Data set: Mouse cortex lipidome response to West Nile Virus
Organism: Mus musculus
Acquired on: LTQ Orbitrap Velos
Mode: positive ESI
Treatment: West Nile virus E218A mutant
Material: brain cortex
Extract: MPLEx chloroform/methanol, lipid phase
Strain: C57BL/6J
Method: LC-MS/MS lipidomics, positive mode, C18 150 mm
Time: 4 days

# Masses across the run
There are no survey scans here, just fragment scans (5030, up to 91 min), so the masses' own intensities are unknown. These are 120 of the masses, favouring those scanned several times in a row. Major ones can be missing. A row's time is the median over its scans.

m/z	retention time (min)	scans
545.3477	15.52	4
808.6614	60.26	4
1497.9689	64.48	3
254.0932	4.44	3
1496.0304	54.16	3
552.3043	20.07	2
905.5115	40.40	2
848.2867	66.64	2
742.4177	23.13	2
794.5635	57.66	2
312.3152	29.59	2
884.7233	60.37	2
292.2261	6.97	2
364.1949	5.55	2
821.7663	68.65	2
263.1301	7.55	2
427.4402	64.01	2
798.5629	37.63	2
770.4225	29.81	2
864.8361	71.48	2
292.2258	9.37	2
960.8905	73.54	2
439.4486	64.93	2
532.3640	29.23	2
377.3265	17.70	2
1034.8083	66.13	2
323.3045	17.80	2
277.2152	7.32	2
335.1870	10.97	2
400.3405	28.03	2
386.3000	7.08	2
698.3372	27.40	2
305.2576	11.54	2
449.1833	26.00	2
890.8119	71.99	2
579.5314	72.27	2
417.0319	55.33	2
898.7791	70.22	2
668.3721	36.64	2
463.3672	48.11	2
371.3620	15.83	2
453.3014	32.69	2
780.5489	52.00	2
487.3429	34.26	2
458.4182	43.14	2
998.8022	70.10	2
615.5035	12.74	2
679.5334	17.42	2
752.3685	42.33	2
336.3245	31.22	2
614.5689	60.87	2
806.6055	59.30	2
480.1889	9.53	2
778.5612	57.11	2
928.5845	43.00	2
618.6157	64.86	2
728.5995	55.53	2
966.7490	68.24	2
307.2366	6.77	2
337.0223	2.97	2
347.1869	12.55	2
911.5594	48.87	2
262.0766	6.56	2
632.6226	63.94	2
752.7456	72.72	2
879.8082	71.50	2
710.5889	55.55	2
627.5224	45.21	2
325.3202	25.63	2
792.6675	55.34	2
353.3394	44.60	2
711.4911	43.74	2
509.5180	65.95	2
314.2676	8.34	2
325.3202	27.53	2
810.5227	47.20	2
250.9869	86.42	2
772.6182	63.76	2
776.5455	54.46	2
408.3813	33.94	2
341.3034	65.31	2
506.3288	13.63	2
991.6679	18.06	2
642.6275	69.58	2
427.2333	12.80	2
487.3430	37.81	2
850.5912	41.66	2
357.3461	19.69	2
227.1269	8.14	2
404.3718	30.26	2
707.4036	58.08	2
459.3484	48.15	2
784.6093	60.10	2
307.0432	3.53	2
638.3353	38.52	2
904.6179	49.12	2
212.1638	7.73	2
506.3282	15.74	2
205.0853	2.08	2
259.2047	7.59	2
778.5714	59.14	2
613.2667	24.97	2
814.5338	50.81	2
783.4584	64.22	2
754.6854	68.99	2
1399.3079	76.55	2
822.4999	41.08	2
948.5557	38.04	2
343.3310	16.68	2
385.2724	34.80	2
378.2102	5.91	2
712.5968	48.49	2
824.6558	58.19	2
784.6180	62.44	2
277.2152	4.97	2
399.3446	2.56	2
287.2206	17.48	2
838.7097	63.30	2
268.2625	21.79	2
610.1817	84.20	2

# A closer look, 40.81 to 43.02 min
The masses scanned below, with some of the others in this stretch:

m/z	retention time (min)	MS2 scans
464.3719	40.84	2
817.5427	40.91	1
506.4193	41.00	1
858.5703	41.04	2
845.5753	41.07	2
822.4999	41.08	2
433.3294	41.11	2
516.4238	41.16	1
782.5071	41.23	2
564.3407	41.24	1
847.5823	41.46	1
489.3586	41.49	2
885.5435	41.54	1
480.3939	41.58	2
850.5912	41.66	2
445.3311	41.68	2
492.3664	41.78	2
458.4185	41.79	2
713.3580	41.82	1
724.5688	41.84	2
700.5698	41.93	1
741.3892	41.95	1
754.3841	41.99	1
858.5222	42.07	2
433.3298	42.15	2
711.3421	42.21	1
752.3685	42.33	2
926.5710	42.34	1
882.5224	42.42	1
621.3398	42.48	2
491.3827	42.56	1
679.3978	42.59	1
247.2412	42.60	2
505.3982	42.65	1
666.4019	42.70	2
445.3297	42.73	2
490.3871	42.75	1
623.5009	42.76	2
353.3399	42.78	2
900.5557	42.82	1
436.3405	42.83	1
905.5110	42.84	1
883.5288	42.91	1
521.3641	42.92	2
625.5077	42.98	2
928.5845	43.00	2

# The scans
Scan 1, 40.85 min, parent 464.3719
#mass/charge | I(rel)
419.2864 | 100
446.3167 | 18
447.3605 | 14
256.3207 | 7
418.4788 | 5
Best ion formula, uncertain: C28H50NO4+. A better scan would help confirm this. Some main peaks are unassigned, so the spectrum may be mixed.

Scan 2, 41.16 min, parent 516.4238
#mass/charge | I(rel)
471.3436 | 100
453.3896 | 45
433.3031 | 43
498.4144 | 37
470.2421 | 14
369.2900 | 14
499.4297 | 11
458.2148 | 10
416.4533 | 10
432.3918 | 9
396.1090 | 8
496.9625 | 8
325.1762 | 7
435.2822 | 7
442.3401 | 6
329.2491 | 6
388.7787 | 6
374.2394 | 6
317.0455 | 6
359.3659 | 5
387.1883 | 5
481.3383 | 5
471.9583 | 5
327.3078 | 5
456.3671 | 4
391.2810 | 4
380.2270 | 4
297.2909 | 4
Best ion formula, uncertain: C29H58NO6+.

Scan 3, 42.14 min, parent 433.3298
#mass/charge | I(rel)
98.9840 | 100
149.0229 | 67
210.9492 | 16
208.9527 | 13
Best ion formula, uncertain: C27H45O4+. Some main peaks are unassigned, so the spectrum may be mixed.

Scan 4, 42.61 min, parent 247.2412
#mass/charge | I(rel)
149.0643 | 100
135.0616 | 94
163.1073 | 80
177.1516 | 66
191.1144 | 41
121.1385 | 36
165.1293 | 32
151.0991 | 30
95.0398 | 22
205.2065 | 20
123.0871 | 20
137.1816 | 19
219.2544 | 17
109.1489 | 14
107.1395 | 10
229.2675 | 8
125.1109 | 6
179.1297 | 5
Ion formula C18H31+; adduct and structure open. A better scan would help confirm this. Some main peaks are unassigned, so the spectrum may be mixed.

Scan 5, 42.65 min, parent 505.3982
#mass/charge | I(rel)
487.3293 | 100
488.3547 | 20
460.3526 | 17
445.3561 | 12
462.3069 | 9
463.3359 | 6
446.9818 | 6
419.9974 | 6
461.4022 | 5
Best ion formula, uncertain: C30H53N2O4+. A better scan would help confirm this.

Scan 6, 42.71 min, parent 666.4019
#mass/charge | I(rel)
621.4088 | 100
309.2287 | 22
Candidate ion formulas, none certain: C32H60NO13+ 0.25.

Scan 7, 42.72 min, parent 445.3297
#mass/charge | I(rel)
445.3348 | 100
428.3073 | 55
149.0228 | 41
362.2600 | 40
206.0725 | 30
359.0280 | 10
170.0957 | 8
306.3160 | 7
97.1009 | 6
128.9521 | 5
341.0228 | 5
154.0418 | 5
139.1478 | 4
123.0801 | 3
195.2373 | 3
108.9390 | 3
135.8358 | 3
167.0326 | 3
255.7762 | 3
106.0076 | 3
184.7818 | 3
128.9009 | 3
Small ions: 170.0957 C12H12N+, 139.1478 C10H19+, 123.0801 C8H11O+, 97.1009 C7H13+.

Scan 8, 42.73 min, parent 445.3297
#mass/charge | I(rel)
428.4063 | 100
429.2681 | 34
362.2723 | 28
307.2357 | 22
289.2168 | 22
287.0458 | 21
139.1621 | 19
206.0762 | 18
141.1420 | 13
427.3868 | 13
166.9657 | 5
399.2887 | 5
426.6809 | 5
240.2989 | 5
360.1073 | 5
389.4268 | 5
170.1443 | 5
Best ion formula, uncertain: C28H45O4+. A better scan would help confirm this. Some main peaks are unassigned, so the spectrum may be mixed.

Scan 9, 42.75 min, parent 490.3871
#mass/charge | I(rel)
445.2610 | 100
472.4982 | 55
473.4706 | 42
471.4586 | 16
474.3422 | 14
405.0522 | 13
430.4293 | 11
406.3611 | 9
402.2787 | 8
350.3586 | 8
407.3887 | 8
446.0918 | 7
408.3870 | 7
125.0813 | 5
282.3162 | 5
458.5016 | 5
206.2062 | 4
Best ion formula, uncertain: C30H52NO4+. Some main peaks are unassigned, so the spectrum may be mixed.

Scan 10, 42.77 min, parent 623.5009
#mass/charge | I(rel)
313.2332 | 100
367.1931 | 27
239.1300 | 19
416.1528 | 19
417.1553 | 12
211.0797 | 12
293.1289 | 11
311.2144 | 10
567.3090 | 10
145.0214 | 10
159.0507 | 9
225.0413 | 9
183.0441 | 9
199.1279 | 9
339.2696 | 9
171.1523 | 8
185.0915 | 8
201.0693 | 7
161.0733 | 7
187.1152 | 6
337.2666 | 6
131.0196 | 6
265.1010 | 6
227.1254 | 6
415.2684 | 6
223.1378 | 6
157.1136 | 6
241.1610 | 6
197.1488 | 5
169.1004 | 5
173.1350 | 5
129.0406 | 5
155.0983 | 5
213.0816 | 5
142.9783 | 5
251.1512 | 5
Ion formula C41H67O4+; adduct and structure open. A better scan would help confirm this.

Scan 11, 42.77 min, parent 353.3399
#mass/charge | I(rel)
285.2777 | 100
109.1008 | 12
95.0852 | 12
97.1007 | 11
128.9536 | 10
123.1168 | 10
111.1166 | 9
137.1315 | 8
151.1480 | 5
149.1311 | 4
Likely formula C23H44O2 ([M+H]+, ion C23H45O2+).
Peaks:
  m/z 285.2777 C18H37O2+ loss of C5H8
  m/z 151.1480 C11H19+
  m/z 137.1315 C10H17+
  m/z 123.1168 C9H15+
  m/z 111.1166 C8H15+
  m/z 109.1008 C8H13+
  m/z 97.1007 C7H13+
  m/z 95.0852 C7H11+

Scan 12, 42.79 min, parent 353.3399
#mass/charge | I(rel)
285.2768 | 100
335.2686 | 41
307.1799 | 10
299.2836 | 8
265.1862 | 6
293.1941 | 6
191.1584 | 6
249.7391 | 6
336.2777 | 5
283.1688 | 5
Best ion formula, uncertain: C23H45O2+.

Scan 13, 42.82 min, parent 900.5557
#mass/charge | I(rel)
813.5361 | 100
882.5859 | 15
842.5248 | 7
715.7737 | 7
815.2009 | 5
Ion formula C47H83NO13P+; adduct and structure open. Another ion of the same compound would help confirm this.

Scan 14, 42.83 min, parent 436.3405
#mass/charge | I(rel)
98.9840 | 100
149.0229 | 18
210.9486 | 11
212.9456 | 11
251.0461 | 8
Best ion formula, uncertain: C26H46NO4+. Some main peaks are unassigned, so the spectrum may be mixed.

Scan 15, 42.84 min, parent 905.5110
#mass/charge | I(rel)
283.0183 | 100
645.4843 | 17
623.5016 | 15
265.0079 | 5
[M+Na]+ of PI 38:6, C47H79O13P.
Peaks:
  m/z 283.0183 C6H13NaO9P+
  m/z 265.0079 C6H11NaO8P+

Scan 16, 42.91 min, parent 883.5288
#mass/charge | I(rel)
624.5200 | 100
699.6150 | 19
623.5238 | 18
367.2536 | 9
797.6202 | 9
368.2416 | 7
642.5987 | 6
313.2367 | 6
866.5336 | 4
Comes out with scan 15, and the two masses fit one molecule, C47H79O13P, as [M+Na]+ there and [M+H]+ here. Probably PI 38:6, C47H79O13P, as [M+H]+. A better scan would help confirm this.
Peaks:
  m/z 623.5238 C38H71O6+
  m/z 313.2367 C18H33O4+

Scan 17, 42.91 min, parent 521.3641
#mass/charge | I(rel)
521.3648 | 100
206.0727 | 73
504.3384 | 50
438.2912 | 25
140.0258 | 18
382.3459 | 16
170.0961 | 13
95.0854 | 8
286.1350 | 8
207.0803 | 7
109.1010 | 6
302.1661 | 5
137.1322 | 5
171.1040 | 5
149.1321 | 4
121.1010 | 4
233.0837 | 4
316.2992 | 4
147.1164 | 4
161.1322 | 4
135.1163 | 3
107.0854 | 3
Neutral losses: NH3 to 504.3384. Small ions: 170.0961 C12H12N+, 149.1321 C11H17+, 137.1322 C10H17+, 121.1010 C9H13+, 109.1010 C8H13+, 95.0854 C7H11+. Candidate ion formulas, none certain: C34H50ClN2+ 0.17.

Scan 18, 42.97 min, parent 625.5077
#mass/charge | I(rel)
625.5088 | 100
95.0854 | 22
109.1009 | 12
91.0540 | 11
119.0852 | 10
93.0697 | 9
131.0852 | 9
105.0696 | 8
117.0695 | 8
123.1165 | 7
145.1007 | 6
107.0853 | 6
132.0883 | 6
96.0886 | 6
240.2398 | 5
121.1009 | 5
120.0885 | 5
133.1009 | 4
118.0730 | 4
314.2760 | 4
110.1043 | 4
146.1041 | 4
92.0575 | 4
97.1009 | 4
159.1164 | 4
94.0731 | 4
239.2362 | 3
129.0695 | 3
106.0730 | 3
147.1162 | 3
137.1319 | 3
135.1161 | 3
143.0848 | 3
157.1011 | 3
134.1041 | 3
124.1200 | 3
Small ions: 159.1164 C12H15+, 157.1011 C12H13+, 147.1162 C11H15+, 145.1007 C11H13+, 143.0848 C11H11+, 137.1319 C10H17+, 135.1161 C10H15+, 133.1009 C10H13+, 131.0852 C10H11+, 129.0695 C10H9+, 123.1165 C9H15+, 121.1009 C9H13+, 119.0852 C9H11+, 117.0695 C9H9+, 109.1009 C8H13+, 107.0853 C8H11+, 105.0696 C8H9+, 97.1009 C7H13+, 95.0854 C7H11+, 93.0697 C7H9+, 91.0540 C7H7+.

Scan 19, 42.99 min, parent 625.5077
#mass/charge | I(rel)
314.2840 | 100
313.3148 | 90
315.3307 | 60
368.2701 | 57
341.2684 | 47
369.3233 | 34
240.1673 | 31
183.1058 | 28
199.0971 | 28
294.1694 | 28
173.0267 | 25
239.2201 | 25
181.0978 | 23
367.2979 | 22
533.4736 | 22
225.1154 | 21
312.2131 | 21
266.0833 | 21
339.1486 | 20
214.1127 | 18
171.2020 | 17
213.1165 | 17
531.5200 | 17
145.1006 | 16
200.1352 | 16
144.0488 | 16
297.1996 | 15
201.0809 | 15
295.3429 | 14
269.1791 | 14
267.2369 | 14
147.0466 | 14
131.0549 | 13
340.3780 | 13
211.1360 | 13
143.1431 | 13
Best ion formula, uncertain: C41H67O4+. What was isolated is the M+2 isotope of that ion.

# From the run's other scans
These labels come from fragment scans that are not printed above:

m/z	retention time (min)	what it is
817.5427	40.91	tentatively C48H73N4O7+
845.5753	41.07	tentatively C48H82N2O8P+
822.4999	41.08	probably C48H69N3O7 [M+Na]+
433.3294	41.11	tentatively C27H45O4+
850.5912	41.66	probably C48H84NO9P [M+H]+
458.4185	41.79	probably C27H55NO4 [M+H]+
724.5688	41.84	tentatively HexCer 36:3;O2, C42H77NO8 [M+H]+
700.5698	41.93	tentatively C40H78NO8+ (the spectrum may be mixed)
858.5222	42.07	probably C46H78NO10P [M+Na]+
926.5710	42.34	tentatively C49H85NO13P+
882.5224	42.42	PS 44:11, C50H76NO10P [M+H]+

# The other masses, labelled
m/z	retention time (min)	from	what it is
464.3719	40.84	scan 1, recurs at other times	tentatively C28H50NO4+ (the spectrum may be mixed) (perhaps background, or a peak's tail)
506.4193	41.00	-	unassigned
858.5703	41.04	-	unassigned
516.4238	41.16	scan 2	tentatively C29H58NO6+
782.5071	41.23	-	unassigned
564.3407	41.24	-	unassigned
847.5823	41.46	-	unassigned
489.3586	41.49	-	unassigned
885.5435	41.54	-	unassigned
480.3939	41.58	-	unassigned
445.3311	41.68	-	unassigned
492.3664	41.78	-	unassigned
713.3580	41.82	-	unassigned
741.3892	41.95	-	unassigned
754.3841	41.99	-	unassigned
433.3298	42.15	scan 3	tentatively C27H45O4+ (the spectrum may be mixed)
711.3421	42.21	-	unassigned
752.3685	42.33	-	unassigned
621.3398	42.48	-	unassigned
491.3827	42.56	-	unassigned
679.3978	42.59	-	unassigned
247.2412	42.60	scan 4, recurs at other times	probably C18H31+ (the spectrum may be mixed) (perhaps background, or a peak's tail)
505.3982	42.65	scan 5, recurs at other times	tentatively C30H53N2O4+ (perhaps background, or a peak's tail)
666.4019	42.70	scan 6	unassigned
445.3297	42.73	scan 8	tentatively C28H45O4+ (the spectrum may be mixed)
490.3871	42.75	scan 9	tentatively C30H52NO4+ (the spectrum may be mixed)
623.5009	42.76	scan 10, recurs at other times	probably C41H67O4+ (perhaps background, or a peak's tail)
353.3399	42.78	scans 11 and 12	probably C23H44O2 [M+H]+
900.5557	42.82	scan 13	probably C47H83NO13P+
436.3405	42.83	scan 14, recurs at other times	tentatively C26H46NO4+ (the spectrum may be mixed) (perhaps background, or a peak's tail)
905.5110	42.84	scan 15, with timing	probably [M+Na]+ of the molecule that gives 883.5288 (likely PI 38:6)
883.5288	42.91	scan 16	likely PI 38:6, C47H79O13P [M+H]+
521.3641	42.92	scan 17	unassigned
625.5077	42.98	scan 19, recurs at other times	perhaps an isotope peak of C41H67O4+ (perhaps background, or a peak's tail)
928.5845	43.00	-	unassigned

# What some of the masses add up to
- At 42.91 min, 2 masses probably come from one molecule, likely PI 38:6 (C47H79O13P): 883.5288 [M+H]+ and 905.5110 [M+Na]+.